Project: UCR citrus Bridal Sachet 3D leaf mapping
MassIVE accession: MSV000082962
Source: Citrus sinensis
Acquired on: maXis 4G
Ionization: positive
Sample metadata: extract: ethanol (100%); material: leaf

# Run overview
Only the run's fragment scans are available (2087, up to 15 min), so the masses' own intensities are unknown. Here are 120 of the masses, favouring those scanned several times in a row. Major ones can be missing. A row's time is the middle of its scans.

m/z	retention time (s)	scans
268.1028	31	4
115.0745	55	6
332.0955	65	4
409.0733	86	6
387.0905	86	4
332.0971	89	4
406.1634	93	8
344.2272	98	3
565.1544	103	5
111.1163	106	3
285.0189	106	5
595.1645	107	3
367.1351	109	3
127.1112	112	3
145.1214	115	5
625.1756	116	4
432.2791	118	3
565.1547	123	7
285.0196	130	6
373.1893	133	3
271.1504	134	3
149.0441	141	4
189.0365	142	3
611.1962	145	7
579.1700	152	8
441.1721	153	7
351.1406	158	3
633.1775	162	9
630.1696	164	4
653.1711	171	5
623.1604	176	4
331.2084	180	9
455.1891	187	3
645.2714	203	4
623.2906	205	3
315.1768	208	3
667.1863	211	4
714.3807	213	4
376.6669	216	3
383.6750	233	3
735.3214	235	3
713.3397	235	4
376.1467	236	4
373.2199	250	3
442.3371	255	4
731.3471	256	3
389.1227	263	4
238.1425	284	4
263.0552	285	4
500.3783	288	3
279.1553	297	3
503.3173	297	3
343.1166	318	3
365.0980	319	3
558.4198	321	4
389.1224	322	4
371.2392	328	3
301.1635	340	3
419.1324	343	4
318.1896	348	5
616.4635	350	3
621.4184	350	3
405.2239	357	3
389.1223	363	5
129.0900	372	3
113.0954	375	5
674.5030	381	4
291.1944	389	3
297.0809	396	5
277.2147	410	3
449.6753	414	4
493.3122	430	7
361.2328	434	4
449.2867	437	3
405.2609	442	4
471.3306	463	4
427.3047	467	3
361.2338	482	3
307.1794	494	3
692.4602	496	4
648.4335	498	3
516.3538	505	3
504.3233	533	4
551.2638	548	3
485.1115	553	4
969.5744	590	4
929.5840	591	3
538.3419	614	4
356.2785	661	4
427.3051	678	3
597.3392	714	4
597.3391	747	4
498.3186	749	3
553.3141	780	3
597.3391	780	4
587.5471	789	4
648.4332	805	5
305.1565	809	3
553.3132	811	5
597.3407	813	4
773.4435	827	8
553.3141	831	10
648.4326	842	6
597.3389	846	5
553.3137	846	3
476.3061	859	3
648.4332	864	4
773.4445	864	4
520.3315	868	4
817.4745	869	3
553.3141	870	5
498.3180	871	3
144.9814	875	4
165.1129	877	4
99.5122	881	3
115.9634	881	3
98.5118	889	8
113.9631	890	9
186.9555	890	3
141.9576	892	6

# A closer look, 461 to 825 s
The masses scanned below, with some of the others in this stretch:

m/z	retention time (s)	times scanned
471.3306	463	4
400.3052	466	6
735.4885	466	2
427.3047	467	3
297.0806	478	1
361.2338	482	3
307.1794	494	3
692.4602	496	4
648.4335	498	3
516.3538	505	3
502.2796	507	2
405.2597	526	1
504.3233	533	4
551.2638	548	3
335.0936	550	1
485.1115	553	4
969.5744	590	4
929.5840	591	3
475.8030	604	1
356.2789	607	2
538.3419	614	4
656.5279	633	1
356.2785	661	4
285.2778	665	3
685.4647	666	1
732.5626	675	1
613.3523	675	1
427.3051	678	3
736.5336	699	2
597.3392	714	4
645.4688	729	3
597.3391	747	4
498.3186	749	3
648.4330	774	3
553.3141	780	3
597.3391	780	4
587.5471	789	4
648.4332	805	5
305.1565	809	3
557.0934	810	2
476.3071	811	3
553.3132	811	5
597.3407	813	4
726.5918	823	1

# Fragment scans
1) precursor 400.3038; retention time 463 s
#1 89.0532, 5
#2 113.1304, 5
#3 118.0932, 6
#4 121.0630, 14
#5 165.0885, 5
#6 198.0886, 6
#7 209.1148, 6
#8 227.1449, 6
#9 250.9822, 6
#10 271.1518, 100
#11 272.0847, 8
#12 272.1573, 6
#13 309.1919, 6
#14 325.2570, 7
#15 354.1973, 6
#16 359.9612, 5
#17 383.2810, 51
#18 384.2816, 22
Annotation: Tentatively Triton X-45(n=4), CC(C)(C)CC(C)(C)c1ccc(OCCOCCOCCOCCO)cc1 (C22H38O5, [M+NH4]+). A better scan would help confirm this.
Peak formulas, by exact mass: m/z 121.0630 C8H9O+ | m/z 209.1148 C12H17O3+ | m/z 271.1518 C14H23O5+ (loss of C8H19N) | m/z 383.2810 C22H39O5+ (loss of NH3)
Ranked candidates for C22H38O5 [M+NH4]+: Triton X-45(n=4), CC(C)(C)CC(C)(C)c1ccc(OCCOCCOCCOCCO)cc1: 52% | other: 48%

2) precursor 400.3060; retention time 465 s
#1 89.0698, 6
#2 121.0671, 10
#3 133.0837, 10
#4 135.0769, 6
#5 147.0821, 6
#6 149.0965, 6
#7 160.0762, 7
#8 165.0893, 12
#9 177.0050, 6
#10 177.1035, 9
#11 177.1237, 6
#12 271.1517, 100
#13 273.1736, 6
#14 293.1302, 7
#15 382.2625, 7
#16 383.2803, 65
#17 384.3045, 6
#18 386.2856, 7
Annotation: Tentatively Triton X-45(n=4), CC(C)(C)CC(C)(C)c1ccc(OCCOCCOCCOCCO)cc1 (C22H38O5, [M+NH4]+). Class: Benzene and substituted derivatives. A better scan would help confirm this.
Peak formulas, by exact mass: m/z 149.0965 C10H13O+ | m/z 160.0762 C10H10NO+ | m/z 165.0893 C10H13O2+ | m/z 271.1517 C14H23O5+ (loss of C8H19N) | m/z 383.2803 C22H39O5+ (loss of NH3) | m/z 386.2856 C21H40NO5+ (loss of CH2)
Ranked candidates for C22H38O5 [M+NH4]+: Triton X-45(n=4), CC(C)(C)CC(C)(C)c1ccc(OCCOCCOCCOCCO)cc1: 52% | other: 48%

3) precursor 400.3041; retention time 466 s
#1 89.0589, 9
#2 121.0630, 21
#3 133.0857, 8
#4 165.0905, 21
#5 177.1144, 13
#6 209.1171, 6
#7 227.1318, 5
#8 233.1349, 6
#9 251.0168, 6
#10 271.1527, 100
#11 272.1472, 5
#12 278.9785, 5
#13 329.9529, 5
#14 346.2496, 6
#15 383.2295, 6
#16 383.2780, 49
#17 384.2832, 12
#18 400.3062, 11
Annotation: Tentatively Triton X-45(n=4), CC(C)(C)CC(C)(C)c1ccc(OCCOCCOCCOCCO)cc1 (C22H38O5, [M+NH4]+).
Peak formulas, by exact mass: m/z 121.0630 C8H9O+ | m/z 165.0905 C10H13O2+ | m/z 209.1171 C12H17O3+ | m/z 271.1527 C14H23O5+ (loss of C8H19N) | m/z 272.1472 C13H22NO5+ (loss of C9H20) | m/z 383.2780 C22H39O5+ (loss of NH3) | m/z 400.3062 C22H42NO5+ precursor
Ranked candidates for C22H38O5 [M+NH4]+: Triton X-45(n=4), CC(C)(C)CC(C)(C)c1ccc(OCCOCCOCCOCCO)cc1: 65% | CCCCCC(C)(C)c1ccc(OCCOCCOCCOCCO)cc1: 3% | other: 32%

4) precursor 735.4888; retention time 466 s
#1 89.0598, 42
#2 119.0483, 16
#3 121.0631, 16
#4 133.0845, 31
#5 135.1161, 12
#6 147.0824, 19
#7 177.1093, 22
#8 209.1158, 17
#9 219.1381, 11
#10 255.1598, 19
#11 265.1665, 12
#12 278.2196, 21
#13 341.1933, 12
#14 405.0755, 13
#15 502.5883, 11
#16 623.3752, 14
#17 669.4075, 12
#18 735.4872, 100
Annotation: Ion formula probably C38H71O13+.
Peak formulas, by exact mass: m/z 89.0598 C4H9O2+ | m/z 119.0483 C8H7O+ | m/z 121.0631 C8H9O+ | m/z 133.0845 C6H13O3+ | m/z 135.1161 C10H15+ | m/z 209.1158 C12H17O3+ | m/z 219.1381 C14H19O2+ | m/z 255.1598 C14H23O4+ | m/z 341.1933 C18H29O6+ | m/z 735.4872 C38H71O13+ precursor
Ranked candidates for C38H70O13 [M+H]+: CCCCCCCCc1ccc(OCCOCCOCCOCCOCCOCCOCCOCCOCCOCCOCCOCCO)cc1: 14% | CC(C)(C)CC(C)(C)c1ccc(OCCOCCOCCOCCOCCOCCOCCOCCOCCOCCOCCOCCO)cc1: 9% | CC(C)(C)CC(C)(C)OCCOCCOCCOCCOCCOCCOCCOCCOCCOCCOCCOCCOc1ccccc1: 4% | other: 73%

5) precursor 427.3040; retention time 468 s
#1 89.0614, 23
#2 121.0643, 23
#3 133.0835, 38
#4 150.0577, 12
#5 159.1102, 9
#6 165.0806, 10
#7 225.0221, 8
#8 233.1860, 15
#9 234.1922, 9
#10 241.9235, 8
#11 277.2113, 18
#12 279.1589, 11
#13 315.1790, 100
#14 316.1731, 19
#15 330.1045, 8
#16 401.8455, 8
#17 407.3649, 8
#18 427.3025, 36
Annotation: The ion is C24H43O6+. Another ion of the same compound would help confirm this.

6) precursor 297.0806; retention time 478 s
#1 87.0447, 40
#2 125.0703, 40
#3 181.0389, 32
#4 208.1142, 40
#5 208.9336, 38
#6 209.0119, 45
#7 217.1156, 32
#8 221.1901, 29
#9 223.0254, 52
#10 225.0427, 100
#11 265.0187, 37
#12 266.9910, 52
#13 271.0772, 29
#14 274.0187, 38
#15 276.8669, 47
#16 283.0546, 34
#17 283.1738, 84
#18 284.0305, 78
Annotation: Precursor loses HPO3 to 217.1156. By mass alone: 87.0447 C4H7O2+. No formula scored well. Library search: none.

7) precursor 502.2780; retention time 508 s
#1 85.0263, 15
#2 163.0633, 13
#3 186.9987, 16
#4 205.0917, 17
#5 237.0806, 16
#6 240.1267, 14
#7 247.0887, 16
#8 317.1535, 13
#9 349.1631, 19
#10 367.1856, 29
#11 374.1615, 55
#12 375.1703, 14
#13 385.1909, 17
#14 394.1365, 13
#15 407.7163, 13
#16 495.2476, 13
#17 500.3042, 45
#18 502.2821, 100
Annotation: No formula scored well. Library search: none.

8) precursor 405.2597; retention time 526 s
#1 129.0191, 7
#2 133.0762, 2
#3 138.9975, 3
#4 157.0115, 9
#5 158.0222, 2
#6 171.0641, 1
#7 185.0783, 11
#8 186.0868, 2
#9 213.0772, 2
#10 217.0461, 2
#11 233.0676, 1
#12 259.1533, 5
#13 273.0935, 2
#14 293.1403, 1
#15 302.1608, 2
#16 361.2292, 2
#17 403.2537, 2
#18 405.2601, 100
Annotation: Ion formula probably C22H38NaO5+. Another ion of the same compound would help confirm this.
Peak formulas, by exact mass: m/z 129.0191 C5H5O4+ | m/z 171.0641 C8H11O4+ | m/z 185.0783 C7H14NaO4+ | m/z 259.1533 C13H23O5+ (loss of C9H15Na)

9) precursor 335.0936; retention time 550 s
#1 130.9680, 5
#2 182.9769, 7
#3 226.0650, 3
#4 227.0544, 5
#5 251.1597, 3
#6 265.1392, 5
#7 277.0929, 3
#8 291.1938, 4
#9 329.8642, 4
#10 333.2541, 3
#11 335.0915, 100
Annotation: The ion is C20H15O5+. Possibly formed in the source.

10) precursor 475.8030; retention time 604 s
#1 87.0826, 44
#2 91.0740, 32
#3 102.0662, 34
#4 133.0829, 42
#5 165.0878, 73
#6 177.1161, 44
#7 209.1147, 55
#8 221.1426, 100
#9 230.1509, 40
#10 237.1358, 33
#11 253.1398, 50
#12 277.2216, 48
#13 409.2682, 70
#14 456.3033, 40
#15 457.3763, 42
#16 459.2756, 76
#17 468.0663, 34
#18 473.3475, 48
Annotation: By mass alone: 91.0740 C4H11O2+. No formula scored well. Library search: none.

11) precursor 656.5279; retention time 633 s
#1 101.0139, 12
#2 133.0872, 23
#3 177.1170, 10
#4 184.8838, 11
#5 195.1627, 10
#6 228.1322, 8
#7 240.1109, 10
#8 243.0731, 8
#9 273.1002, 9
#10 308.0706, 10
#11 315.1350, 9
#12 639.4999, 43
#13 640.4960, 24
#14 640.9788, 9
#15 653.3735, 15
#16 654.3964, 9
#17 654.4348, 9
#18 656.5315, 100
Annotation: Ion formula probably C34H74NO10+. A better scan would help confirm this.

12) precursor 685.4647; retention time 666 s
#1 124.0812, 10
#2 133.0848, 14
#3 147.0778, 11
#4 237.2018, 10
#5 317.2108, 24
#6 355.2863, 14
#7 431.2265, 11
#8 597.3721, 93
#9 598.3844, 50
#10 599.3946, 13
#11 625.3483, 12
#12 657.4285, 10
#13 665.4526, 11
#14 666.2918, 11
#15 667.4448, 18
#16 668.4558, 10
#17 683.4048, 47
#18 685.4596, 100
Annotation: Precursor loses HF to 665.4526, C2H4 to 657.4285. No formula scored well. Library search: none.

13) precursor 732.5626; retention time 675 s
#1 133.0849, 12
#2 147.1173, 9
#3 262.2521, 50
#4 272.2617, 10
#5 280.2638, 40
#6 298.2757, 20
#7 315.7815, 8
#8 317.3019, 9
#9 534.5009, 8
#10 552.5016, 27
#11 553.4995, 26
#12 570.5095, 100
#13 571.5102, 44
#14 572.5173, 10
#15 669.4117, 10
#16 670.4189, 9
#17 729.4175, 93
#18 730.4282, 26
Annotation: Likely the lipid HexCer 34:1;O4 (C40H77NO10, [M+H]+).
Peak formulas, by exact mass: m/z 147.1173 C11H15+ | m/z 262.2521 C18H32N+ | m/z 280.2638 C18H34NO+ | m/z 298.2757 C18H36NO2+ | m/z 317.3019 C19H41O3+ | m/z 534.5009 C38H64N+ | m/z 552.5016 C34H66NO4+ (loss of C6H12O6) | m/z 553.4995 C38H65O2+ | m/z 570.5095 C34H68NO5+ (loss of C6H10O5) | m/z 572.5173 C34H70NO5+ (loss of C6H8O5)

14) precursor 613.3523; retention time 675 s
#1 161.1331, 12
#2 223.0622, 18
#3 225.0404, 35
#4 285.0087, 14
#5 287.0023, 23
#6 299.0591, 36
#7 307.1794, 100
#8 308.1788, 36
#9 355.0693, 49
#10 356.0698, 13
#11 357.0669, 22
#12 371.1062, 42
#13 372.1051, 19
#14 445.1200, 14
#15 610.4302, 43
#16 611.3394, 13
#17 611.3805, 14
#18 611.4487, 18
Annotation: Tentatively Fenazaquin, CC(C)(C)c1ccc(CCOc2ncnc3ccccc23)cc1 (C20H22N2O, [2M+H]+). Another ion of the same compound would help confirm this.
Peak formulas, by exact mass: m/z 161.1331 C12H17+ | m/z 307.1794 C20H23N2O+ | m/z 371.1062 C27H15O2+

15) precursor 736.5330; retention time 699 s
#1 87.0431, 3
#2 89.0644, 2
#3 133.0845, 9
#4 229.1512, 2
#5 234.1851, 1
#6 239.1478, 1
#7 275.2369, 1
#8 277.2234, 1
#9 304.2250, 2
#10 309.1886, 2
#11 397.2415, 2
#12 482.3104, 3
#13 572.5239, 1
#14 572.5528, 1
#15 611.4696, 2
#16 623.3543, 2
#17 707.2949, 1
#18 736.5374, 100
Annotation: Tentatively the lipid HexCer 34:2;O3 (C40H75NO9, [M+Na]+). Another ion of the same compound would help confirm this.
Peak formulas, by exact mass: m/z 87.0431 C4H7O2+ | m/z 234.1851 C15H24NO+ | m/z 239.1478 C10H23O6+ | m/z 275.2369 C19H31O+ | m/z 309.1886 C14H29O7+ | m/z 397.2415 C18H37O9+ | m/z 572.5239 C34H70NO5+ (loss of C6H5NaO4) | m/z 736.5374 C40H75NNaO9+ precursor

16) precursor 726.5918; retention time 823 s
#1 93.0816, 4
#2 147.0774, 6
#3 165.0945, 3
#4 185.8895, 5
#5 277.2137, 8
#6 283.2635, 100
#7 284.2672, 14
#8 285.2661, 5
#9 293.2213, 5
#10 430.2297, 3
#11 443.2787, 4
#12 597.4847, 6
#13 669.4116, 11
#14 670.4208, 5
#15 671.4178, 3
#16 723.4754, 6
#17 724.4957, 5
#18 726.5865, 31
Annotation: Likely CCCCCCCCCCCCCCCC(=O)OCCOCCOCCOCCOCCOCCOc1ccc(CCCCCCCC)cc1 or a close isomer (C42H76O8, [M+NH4]+). A better scan would help confirm this.
Peak formulas, by exact mass: m/z 277.2137 C18H29O2+ | m/z 283.2635 C18H35O2+ | m/z 597.4847 C39H65O4+ | m/z 726.5865 C42H80NO8+ precursor

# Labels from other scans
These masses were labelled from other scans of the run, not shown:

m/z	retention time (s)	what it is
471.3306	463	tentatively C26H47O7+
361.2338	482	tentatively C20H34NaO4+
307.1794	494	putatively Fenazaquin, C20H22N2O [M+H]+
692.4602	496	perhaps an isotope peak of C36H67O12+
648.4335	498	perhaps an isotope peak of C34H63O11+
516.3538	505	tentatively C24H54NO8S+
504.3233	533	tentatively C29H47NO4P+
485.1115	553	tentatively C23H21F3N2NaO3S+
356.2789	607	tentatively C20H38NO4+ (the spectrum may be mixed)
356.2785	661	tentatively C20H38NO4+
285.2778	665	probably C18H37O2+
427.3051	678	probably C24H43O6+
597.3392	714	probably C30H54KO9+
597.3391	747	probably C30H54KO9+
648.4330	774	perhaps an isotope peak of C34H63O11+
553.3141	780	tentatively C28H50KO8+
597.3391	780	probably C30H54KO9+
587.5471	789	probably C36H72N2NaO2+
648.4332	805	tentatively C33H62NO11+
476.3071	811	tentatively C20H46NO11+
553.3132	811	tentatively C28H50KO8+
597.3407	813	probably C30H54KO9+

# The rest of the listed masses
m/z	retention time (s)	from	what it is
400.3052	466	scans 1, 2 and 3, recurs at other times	tentatively Triton X-45(n=4), C22H38O5 [M+NH4]+, usually a lab contaminant (perhaps background, or a peak's tail)
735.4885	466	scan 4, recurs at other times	tentatively C38H71O13+ (perhaps background, or a peak's tail)
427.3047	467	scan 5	probably C24H43O6+
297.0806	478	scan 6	unknown
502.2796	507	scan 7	unknown
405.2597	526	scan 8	tentatively C22H38NaO5+
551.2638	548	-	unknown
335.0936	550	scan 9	probably C20H15O5+
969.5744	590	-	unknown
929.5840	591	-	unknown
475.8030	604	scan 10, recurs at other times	unknown (perhaps background, or a peak's tail)
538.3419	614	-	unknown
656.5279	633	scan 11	tentatively C34H74NO10+
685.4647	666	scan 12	unknown
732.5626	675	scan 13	likely HexCer 34:1;O4, C40H77NO10 [M+H]+
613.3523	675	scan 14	tentatively Fenazaquin, C20H22N2O [2M+H]+
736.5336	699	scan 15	tentatively HexCer 34:2;O3, C40H75NO9 [M+Na]+
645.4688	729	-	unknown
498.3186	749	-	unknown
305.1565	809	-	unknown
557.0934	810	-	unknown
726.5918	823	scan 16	likely CCCCCCCCCCCCCCCC(=O)OCCOCCOCCOCCOCCOCCOc1ccc(CCCCCCCC)cc1 or an isomer, C42H76O8 [M+NH4]+, usually a lab contaminant